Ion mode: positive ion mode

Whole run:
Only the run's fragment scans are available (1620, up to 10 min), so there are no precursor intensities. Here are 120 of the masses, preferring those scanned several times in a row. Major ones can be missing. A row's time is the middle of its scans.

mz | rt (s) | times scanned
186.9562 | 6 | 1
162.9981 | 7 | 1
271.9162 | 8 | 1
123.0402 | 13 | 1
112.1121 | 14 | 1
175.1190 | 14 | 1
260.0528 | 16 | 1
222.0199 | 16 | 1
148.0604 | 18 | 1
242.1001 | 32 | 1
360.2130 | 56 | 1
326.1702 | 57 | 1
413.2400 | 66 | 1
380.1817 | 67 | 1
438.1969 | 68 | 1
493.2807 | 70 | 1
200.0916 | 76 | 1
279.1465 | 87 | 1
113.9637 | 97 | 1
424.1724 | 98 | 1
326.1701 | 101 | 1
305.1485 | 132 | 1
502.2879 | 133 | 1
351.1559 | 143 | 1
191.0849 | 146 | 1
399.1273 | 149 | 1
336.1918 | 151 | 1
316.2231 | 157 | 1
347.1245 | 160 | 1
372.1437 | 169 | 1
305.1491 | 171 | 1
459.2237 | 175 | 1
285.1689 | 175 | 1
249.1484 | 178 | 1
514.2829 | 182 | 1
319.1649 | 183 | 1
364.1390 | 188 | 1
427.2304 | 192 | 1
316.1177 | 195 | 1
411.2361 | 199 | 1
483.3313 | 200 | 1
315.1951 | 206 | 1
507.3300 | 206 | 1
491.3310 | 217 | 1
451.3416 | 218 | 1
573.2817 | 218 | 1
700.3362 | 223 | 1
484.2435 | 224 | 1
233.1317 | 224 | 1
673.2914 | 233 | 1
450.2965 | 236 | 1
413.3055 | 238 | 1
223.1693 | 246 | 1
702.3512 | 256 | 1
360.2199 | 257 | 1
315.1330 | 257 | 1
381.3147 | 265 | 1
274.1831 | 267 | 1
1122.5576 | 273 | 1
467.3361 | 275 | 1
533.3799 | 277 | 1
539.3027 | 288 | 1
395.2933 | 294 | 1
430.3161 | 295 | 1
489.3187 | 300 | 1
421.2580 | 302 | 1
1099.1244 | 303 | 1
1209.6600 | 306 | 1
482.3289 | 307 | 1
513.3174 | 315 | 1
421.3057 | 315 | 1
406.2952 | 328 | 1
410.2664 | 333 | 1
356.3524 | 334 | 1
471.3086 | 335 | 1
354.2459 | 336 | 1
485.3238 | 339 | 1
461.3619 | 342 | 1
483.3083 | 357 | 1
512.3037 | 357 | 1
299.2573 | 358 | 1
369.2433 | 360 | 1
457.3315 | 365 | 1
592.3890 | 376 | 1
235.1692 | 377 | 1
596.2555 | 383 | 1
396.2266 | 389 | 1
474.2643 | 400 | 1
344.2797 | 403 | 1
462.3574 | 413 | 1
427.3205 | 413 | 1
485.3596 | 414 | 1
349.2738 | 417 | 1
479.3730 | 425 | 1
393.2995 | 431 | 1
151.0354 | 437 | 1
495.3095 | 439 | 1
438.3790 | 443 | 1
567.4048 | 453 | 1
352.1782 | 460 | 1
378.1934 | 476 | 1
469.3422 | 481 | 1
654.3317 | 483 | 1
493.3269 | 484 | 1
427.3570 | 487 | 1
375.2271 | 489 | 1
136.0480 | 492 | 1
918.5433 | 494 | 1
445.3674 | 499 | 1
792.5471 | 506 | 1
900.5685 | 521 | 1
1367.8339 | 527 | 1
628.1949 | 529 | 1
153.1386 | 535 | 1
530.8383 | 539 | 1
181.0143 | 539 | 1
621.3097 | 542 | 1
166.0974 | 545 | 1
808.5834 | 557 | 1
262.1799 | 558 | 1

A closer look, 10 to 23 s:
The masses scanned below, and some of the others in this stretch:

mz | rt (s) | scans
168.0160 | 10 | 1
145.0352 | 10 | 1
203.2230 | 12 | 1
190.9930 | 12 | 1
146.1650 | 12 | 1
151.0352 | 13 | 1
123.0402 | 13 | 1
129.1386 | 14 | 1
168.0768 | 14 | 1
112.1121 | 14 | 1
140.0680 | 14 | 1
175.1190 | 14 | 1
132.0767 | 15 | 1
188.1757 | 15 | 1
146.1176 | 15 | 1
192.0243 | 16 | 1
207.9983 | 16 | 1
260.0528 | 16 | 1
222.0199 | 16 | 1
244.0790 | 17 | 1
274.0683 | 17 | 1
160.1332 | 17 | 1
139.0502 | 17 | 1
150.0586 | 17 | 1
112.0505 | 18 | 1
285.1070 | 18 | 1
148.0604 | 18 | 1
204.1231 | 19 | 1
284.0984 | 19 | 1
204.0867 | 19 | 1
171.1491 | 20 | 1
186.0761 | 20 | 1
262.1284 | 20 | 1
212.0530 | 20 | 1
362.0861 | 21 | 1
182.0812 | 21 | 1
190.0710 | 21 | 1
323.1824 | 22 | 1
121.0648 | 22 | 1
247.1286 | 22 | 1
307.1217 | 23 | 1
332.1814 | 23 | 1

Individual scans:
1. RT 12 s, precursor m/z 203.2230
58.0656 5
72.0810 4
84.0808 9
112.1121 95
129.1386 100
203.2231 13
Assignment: [M+H]+, C10H26N4, NCCCNCCCCNCCCN, Spermine [level 2].
Peaks: 58.0656 = C3H8N+ | 72.0810 = C4H10N+ | 84.0808 = C5H10N+ | 129.1386 = C7H17N2+ (loss of C3H10N2) | 203.2231 = C10H27N4+ precursor

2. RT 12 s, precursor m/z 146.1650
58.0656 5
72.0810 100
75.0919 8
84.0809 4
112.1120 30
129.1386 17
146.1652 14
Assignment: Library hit: spermidine; C7H19N3; [M+H]+; NCCCCNCCCN.
Peaks: 58.0656 = C3H8N+ (loss of C4H12N2) | 72.0810 = C4H10N+ (loss of C3H10N2) | 75.0919 = C3H11N2+ (loss of C4H9N) | 129.1386 = C7H17N2+ (loss of NH3) | 146.1652 = C7H20N3+ precursor

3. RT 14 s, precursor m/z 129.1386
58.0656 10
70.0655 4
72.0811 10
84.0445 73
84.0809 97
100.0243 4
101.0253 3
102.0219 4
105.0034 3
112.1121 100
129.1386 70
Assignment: Comes out with scan 2, and together they fit one molecule, C7H19N3, as [M+H]+ there and [M+H-NH3]+ here. That would make the ion C7H17N2+.
Peaks: 58.0656 = C3H8N+ (loss of C4H9N) | 70.0655 = C4H8N+ (loss of C3H9N) | 72.0811 = C4H10N+ (loss of C3H7N) | 84.0809 = C5H10N+ (loss of C2H7N) | 112.1121 = C7H14N+ (loss of NH3) | 129.1386 = C7H17N2+ precursor

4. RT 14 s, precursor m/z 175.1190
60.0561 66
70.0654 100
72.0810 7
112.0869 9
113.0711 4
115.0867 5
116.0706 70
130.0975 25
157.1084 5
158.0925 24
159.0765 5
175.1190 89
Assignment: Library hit: Arginine; C6H14N4O2; [M+H]+; N=C(N)NCCCC(N)C(=O)O.
Peaks: 70.0654 = C4H8N+ | 72.0810 = C4H10N+ | 112.0869 = C5H10N3+ (loss of CH5NO2) | 113.0711 = C5H9N2O+ (loss of CH6N2O) | 115.0867 = C5H11N2O+ (loss of CH4N2O) | 116.0706 = C5H10NO2+ (loss of CH5N3) | 130.0975 = C5H12N3O+ (loss of CH3NO) | 157.1084 = C6H13N4O+ (loss of H2O) | 158.0925 = C6H12N3O2+ (loss of NH3) | 175.1190 = C6H15N4O2+ precursor

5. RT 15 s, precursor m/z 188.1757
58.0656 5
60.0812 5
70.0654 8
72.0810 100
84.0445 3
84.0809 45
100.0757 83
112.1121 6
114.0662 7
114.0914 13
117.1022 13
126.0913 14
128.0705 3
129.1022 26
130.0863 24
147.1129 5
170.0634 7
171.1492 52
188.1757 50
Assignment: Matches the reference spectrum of N1-Acetylspermidine. Formula C9H21N3O, ion [M+H]+, structure N(CCCCN)CCCNC(C)=O.
Peaks: 58.0656 = C3H8N+ | 60.0812 = C3H10N+ | 70.0654 = C4H8N+ | 72.0810 = C4H10N+ | 84.0445 = C4H6NO+ | 84.0809 = C5H10N+ | 100.0757 = C5H10NO+ (loss of C4H12N2) | 112.1121 = C7H14N+ (loss of C2H8N2O) | 114.0914 = C6H12NO+ (loss of C3H10N2) | 117.1022 = C5H13N2O+ (loss of C4H9N) | 129.1022 = C6H13N2O+ (loss of C3H9N) | 171.1492 = C9H19N2O+ (loss of NH3) | 188.1757 = C9H22N3O+ precursor

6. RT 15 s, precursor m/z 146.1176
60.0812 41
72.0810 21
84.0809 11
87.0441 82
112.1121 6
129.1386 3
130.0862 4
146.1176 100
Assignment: Ion formula C7H16NO2+; adduct and structure open. (p = 1.00).
Peaks: 60.0812 = C3H10N+ (loss of C4H6O2) | 72.0810 = C4H10N+ (loss of C3H6O2) | 84.0809 = C5H10N+ (loss of C2H6O2) | 87.0441 = C4H7O2+ (loss of C3H9N) | 130.0862 = C6H12NO2+ (loss of CH4) | 146.1176 = C7H16NO2+ precursor

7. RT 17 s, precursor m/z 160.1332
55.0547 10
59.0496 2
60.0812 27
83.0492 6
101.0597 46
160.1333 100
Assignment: Ion formula C8H18NO2+; adduct and structure open. (p = 1.00).
Peaks: 55.0547 = C4H7+ | 60.0812 = C3H10N+ | 83.0492 = C5H7O+ | 101.0597 = C5H9O2+ (loss of C3H9N) | 160.1333 = C8H18NO2+ precursor

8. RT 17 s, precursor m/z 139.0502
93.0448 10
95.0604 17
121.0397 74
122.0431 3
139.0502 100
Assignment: [M+H]+, C6H6N2O2, O=C(O)C=Cc1c[nH]cn1, Urocanic acid [level 2].
Peaks: 93.0448 = C5H5N2+ (loss of CH2O2) | 95.0604 = C5H7N2+ (loss of CO2) | 121.0397 = C6H5N2O+ (loss of H2O) | 139.0502 = C6H7N2O2+ precursor

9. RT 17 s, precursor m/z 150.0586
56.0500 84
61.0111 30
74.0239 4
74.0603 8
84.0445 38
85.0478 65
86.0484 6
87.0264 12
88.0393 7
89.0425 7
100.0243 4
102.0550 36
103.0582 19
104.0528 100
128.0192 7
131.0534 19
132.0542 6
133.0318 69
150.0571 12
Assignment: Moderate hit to Methionine, CSCCC(N)C(=O)O; C5H11NO2S as [M+H]+. The formula is firmer than the structure.
Peaks: 56.0500 = C3H6N+ (loss of C2H6O2S) | 61.0111 = C2H5S+ (loss of C3H7NO2) | 74.0239 = C2H4NO2+ (loss of C3H8S) | 74.0603 = C3H8NO+ (loss of C2H4OS) | 84.0445 = C4H6NO+ | 87.0264 = C4H7S+ (loss of CH5NO2) | 102.0550 = C4H8NO2+ (loss of CH4S) | 104.0528 = C4H10NS+ (loss of CH2O2) | 133.0318 = C5H9O2S+ (loss of NH3) | 150.0571 = C5H12NO2S+ precursor

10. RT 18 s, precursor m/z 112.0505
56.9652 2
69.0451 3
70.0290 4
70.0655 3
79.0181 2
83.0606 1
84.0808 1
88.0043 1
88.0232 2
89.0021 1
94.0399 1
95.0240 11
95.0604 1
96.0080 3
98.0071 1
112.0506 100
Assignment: Likely formula C4H5N3O ([M+H]+, ion C4H6N3O+). (p = 0.99). Likely class: Diazines.
Chance of each structure for C4H5N3O [M+H]+: Cytosine, N=c1ccnc(O)[nH]1: 38% | Isocytosine, Nc1nc(=O)cc[nH]1: 17% | 1,3-dihydro-1,3,5-triazepin-2-one, O=C1NC=CN=CN1: 6% | something else: 39%
Peaks: 69.0451 = C3H5N2+ (loss of HNCO) | 70.0290 = C3H4NO+ (loss of CH2N2) | 94.0399 = C4H4N3+ (loss of H2O) | 95.0240 = C4H3N2O+ (loss of NH3) | 112.0506 = C4H6N3O+ precursor

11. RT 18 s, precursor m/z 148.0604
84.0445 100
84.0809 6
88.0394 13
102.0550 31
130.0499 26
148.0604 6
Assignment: [M+H]+ of glutamic acid (C5H9NO4); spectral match. OC(=O)CCC(N)C(=O)O Isomers are not excluded.
Peaks: 84.0445 = C4H6NO+ (loss of CH2O2 + H2O) | 102.0550 = C4H8NO2+ (loss of CH2O2) | 130.0499 = C5H8NO3+ (loss of H2O) | 148.0604 = C5H10NO4+ precursor

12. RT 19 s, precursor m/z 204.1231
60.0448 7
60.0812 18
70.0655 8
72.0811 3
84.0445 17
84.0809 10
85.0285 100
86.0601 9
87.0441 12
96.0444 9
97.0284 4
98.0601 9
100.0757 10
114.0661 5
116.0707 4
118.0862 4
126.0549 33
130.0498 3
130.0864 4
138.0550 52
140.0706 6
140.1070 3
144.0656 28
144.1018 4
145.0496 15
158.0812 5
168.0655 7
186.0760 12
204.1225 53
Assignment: Ion formula C9H18NO4+; adduct and structure open. (p = 1.00).
Peaks: 60.0448 = C2H6NO+ | 60.0812 = C3H10N+ | 70.0655 = C4H8N+ | 84.0445 = C4H6NO+ | 84.0809 = C5H10N+ | 85.0285 = C4H5O2+ | 86.0601 = C4H8NO+ | 87.0441 = C4H7O2+ | 96.0444 = C5H6NO+ | 98.0601 = C5H8NO+ | 100.0757 = C5H10NO+ | 116.0707 = C5H10NO2+ (loss of C4H8O2) | 118.0862 = C5H12NO2+ (loss of C4H6O2) | 126.0549 = C6H8NO2+ | 138.0550 = C7H8NO2+ | 140.0706 = C7H10NO2+ | 144.0656 = C6H10NO3+ (loss of C3H8O) | 145.0496 = C6H9O4+ (loss of C3H9N) | 158.0812 = C7H12NO3+ (loss of C2H6O) | 204.1225 = C9H18NO4+ precursor

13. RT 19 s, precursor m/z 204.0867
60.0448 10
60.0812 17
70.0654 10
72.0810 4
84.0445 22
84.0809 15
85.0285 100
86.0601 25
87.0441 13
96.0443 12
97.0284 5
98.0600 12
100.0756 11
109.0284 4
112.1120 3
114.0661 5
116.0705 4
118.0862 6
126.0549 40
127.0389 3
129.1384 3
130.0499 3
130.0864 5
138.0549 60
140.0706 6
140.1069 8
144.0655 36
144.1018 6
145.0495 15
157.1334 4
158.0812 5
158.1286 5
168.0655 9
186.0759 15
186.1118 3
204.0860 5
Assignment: Tentatively N-acetylglucosamine, CC(=O)NC1C(O)OC(CO)C(O)C1O (C8H15NO6, [M+H-H2O]+). (p = 0.55).
Chance of each structure: N-acetylglucosamine, CC(=O)NC1C(O)OC(CO)C(O)C1O as [M+H-H2O]+: 55% | N-Acetyl-glucopyranosylamine, CC(=O)NC1OC(CO)C(O)C(O)C1O as [M+H-H2O]+: 9% | CC1=NC2C(O1)OC(CO)C(O)C2O as [M+H]+: 3% | something else: 33%
Peaks: 60.0448 = C2H6NO+ | 60.0812 = C3H10N+ | 70.0654 = C4H8N+ | 84.0445 = C4H6NO+ | 84.0809 = C5H10N+ | 85.0285 = C4H5O2+ | 86.0601 = C4H8NO+ | 87.0441 = C4H7O2+ | 96.0443 = C5H6NO+ | 97.0284 = C5H5O2+ | 98.0600 = C5H8NO+ | 100.0756 = C5H10NO+ | 116.0705 = C5H10NO2+ (loss of C3H4O3) | 118.0862 = C5H12NO2+ (loss of C3H2O3) | 126.0549 = C6H8NO2+ (loss of C2H6O3) | 130.0864 = C6H12NO2+ (loss of C2H2O3) | 138.0549 = C7H8NO2+ | 140.0706 = C7H10NO2+ (loss of CH2O2 + H2O) | 144.0655 = C6H10NO3+ (loss of C2H4O2) | 145.0495 = C6H9O4+ (loss of C2H5NO) | 158.0812 = C7H12NO3+ (loss of CH2O2) | 168.0655 = C8H10NO3+ (loss of 2 H2O) | 186.0759 = C8H12NO4+ (loss of H2O) | 204.0860 = C8H14NO5+ precursor

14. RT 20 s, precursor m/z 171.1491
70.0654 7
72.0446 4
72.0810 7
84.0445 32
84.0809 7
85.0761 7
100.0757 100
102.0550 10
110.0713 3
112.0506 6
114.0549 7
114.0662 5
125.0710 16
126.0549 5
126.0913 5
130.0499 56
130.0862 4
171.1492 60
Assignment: Ion formula C9H19N2O+; adduct and structure open. (p = 0.98).
Peaks: 70.0654 = C4H8N+ | 72.0810 = C4H10N+ (loss of C5H9NO) | 84.0445 = C4H6NO+ (loss of C5H13N) | 84.0809 = C5H10N+ (loss of C4H9NO) | 85.0761 = C4H9N2+ (loss of C5H10O) | 100.0757 = C5H10NO+ (loss of C4H9N) | 126.0913 = C7H12NO+ (loss of C2H7N) | 171.1492 = C9H19N2O+ precursor

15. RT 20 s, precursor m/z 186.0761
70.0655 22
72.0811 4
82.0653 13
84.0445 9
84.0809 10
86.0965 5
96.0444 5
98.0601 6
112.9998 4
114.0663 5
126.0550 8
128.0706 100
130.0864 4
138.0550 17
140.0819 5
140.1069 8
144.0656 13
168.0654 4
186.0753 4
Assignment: Comes out with scan 13, and together they fit one molecule, C8H15NO6, as [M+H-H2O]+ there and [M+H-2H2O]+ here. The ion is then C8H12NO4+.
Peaks: 70.0655 = C4H8N+ | 72.0811 = C4H10N+ | 82.0653 = C5H8N+ | 84.0445 = C4H6NO+ | 84.0809 = C5H10N+ | 86.0965 = C5H12N+ (loss of C3O4) | 96.0444 = C5H6NO+ (loss of C3H6O3) | 98.0601 = C5H8NO+ (loss of C3H4O3) | 126.0550 = C6H8NO2+ (loss of C2H4O2) | 128.0706 = C6H10NO2+ (loss of C2H2O2) | 138.0550 = C7H8NO2+ (loss of CH4O2) | 144.0656 = C6H10NO3+ (loss of C2H2O) | 186.0753 = C8H12NO4+ precursor

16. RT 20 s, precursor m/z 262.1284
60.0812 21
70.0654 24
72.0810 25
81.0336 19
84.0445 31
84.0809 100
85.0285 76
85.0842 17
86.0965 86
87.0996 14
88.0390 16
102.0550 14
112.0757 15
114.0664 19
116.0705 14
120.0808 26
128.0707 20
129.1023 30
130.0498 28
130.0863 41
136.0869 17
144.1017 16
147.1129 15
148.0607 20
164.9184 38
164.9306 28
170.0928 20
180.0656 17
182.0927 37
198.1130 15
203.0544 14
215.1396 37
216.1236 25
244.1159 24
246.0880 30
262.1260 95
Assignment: Level 3: CAR 4:1;O2 | C11H19NO6 | [M+H]+. The places of the oxygens and of any double bond are not determined.
Peaks: 60.0812 = C3H10N+ | 70.0654 = C4H8N+ | 72.0810 = C4H10N+ | 81.0336 = C5H5O+ | 84.0445 = C4H6NO+ | 84.0809 = C5H10N+ | 85.0285 = C4H5O2+ | 86.0965 = C5H12N+ | 88.0390 = C3H6NO2+ | 102.0550 = C4H8NO2+ | 112.0757 = C6H10NO+ | 116.0705 = C5H10NO2+ | 120.0808 = C8H10N+ | 128.0707 = C6H10NO2+ | 130.0498 = C5H8NO3+ | 130.0863 = C6H12NO2+ | 144.1017 = C7H14NO2+ | 148.0607 = C5H10NO4+ | 180.0656 = C9H10NO3+ | 198.1130 = C10H16NO3+ (loss of CH2O2 + H2O) | 203.0544 = C8H11O6+ (loss of C3H9N) | 216.1236 = C10H18NO4+ (loss of CH2O2) | 262.1260 = C11H20NO6+ precursor

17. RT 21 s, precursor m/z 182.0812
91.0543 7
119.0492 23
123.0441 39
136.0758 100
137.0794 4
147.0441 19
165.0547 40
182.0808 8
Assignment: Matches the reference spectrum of Tyrosine. Formula C9H11NO3, ion [M+H]+, structure NC(Cc1ccc(O)cc1)C(=O)O.
Peaks: 91.0543 = C7H7+ (loss of C2H5NO3) | 119.0492 = C8H7O+ (loss of CH5NO2) | 123.0441 = C7H7O2+ (loss of C2H5NO) | 136.0758 = C8H10NO+ (loss of CH2O2) | 147.0441 = C9H7O2+ (loss of H2O + NH3) | 165.0547 = C9H9O3+ (loss of NH3) | 182.0808 = C9H12NO3+ precursor

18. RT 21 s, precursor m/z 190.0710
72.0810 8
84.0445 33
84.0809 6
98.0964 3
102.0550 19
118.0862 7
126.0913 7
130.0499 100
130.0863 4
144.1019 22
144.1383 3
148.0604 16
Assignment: Putatively N-acetyl-dl-glutamic acid (C7H11NO5, [M+H]+): CC(=O)NC(CCC(=O)O)C(=O)O.
Peaks: 72.0810 = C4H10N+ | 84.0445 = C4H6NO+ | 84.0809 = C5H10N+ | 102.0550 = C4H8NO2+ (loss of C3H4O3) | 118.0862 = C5H12NO2+ (loss of C2O3) | 130.0499 = C5H8NO3+ (loss of C2H4O2) | 148.0604 = C5H10NO4+ (loss of C2H2O)

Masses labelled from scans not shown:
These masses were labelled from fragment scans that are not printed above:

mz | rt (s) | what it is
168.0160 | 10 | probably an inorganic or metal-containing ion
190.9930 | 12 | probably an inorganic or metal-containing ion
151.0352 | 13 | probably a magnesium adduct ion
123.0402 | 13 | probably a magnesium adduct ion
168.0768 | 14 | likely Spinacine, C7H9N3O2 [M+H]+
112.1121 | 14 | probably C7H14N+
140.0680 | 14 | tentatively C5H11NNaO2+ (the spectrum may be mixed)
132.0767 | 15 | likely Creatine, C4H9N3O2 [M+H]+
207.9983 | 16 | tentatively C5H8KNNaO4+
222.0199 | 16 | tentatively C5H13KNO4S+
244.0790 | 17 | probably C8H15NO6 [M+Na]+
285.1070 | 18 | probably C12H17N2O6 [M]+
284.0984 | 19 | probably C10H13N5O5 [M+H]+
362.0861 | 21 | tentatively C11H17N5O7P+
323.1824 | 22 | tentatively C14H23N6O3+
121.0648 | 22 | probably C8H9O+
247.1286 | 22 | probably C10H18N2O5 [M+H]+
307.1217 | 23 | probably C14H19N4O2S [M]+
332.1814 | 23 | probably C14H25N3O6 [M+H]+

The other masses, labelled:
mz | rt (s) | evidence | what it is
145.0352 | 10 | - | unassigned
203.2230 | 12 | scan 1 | putatively Spermine, C10H26N4 [M+H]+
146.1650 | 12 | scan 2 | putatively spermidine, C7H19N3 [M+H]+
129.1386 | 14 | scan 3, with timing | probably [M+H-NH3]+ of the molecule that gives 146.1650 (putatively spermidine)
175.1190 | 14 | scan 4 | putatively Arginine, C6H14N4O2 [M+H]+
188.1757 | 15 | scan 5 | putatively N1-Acetylspermidine, C9H21N3O [M+H]+
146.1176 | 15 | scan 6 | C7H16NO2+
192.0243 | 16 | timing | probably [M+2Na-H]+ of the molecule that gives 148.0604 (putatively glutamic acid)
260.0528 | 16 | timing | probably [M+K]+ of the molecule that gives 244.0790 (C8H15NO6)
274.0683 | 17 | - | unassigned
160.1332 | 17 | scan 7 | C8H18NO2+
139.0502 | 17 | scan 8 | putatively Urocanic acid, C6H6N2O2 [M+H]+
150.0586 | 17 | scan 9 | tentatively Methionine or an isomer, C5H11NO2S [M+H]+
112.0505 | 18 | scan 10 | probably C4H5N3O [M+H]+
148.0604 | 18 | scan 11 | putatively glutamic acid, C5H9NO4 [M+H]+
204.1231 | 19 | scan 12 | C9H18NO4+
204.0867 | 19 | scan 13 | tentatively N-acetylglucosamine, C8H15NO6 [M+H-H2O]+
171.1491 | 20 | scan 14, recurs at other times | C9H19N2O+ (perhaps background, or a peak's tail)
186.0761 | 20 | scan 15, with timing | probably [M+H-2H2O]+ of the molecule that gives 204.0867 (tentatively N-acetylglucosamine)
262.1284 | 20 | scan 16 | CAR 4:1;O2, C11H19NO6 [M+H]+
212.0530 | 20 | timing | probably [M+Na]+ of the molecule that gives 190.0710 (putatively N-acetyl-dl-glutamic acid)
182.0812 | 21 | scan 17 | putatively Tyrosine, C9H11NO3 [M+H]+
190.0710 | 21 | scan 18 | putatively N-acetyl-dl-glutamic acid, C7H11NO5 [M+H]+

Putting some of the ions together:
- At 12 s, 2 masses probably come from one molecule, putatively spermidine (C7H19N3): 146.1650 [M+H]+ and 129.1386 [M+H-NH3]+.
- At 17 s, 2 masses probably come from one molecule, C8H15NO6: 244.0790 [M+Na]+ and 260.0528 [M+K]+.
- At 18 s, 2 masses probably come from one molecule, putatively glutamic acid (C5H9NO4): 148.0604 [M+H]+ and 192.0243 [M+2Na-H]+.
- At 19 s, 2 masses probably come from one molecule, tentatively N-acetylglucosamine (C8H15NO6): 204.0867 [M+H-H2O]+ and 186.0761 [M+H-2H2O]+.
- At 21 s, 2 masses probably come from one molecule, putatively N-acetyl-dl-glutamic acid (C7H11NO5): 190.0710 [M+H]+ and 212.0530 [M+Na]+.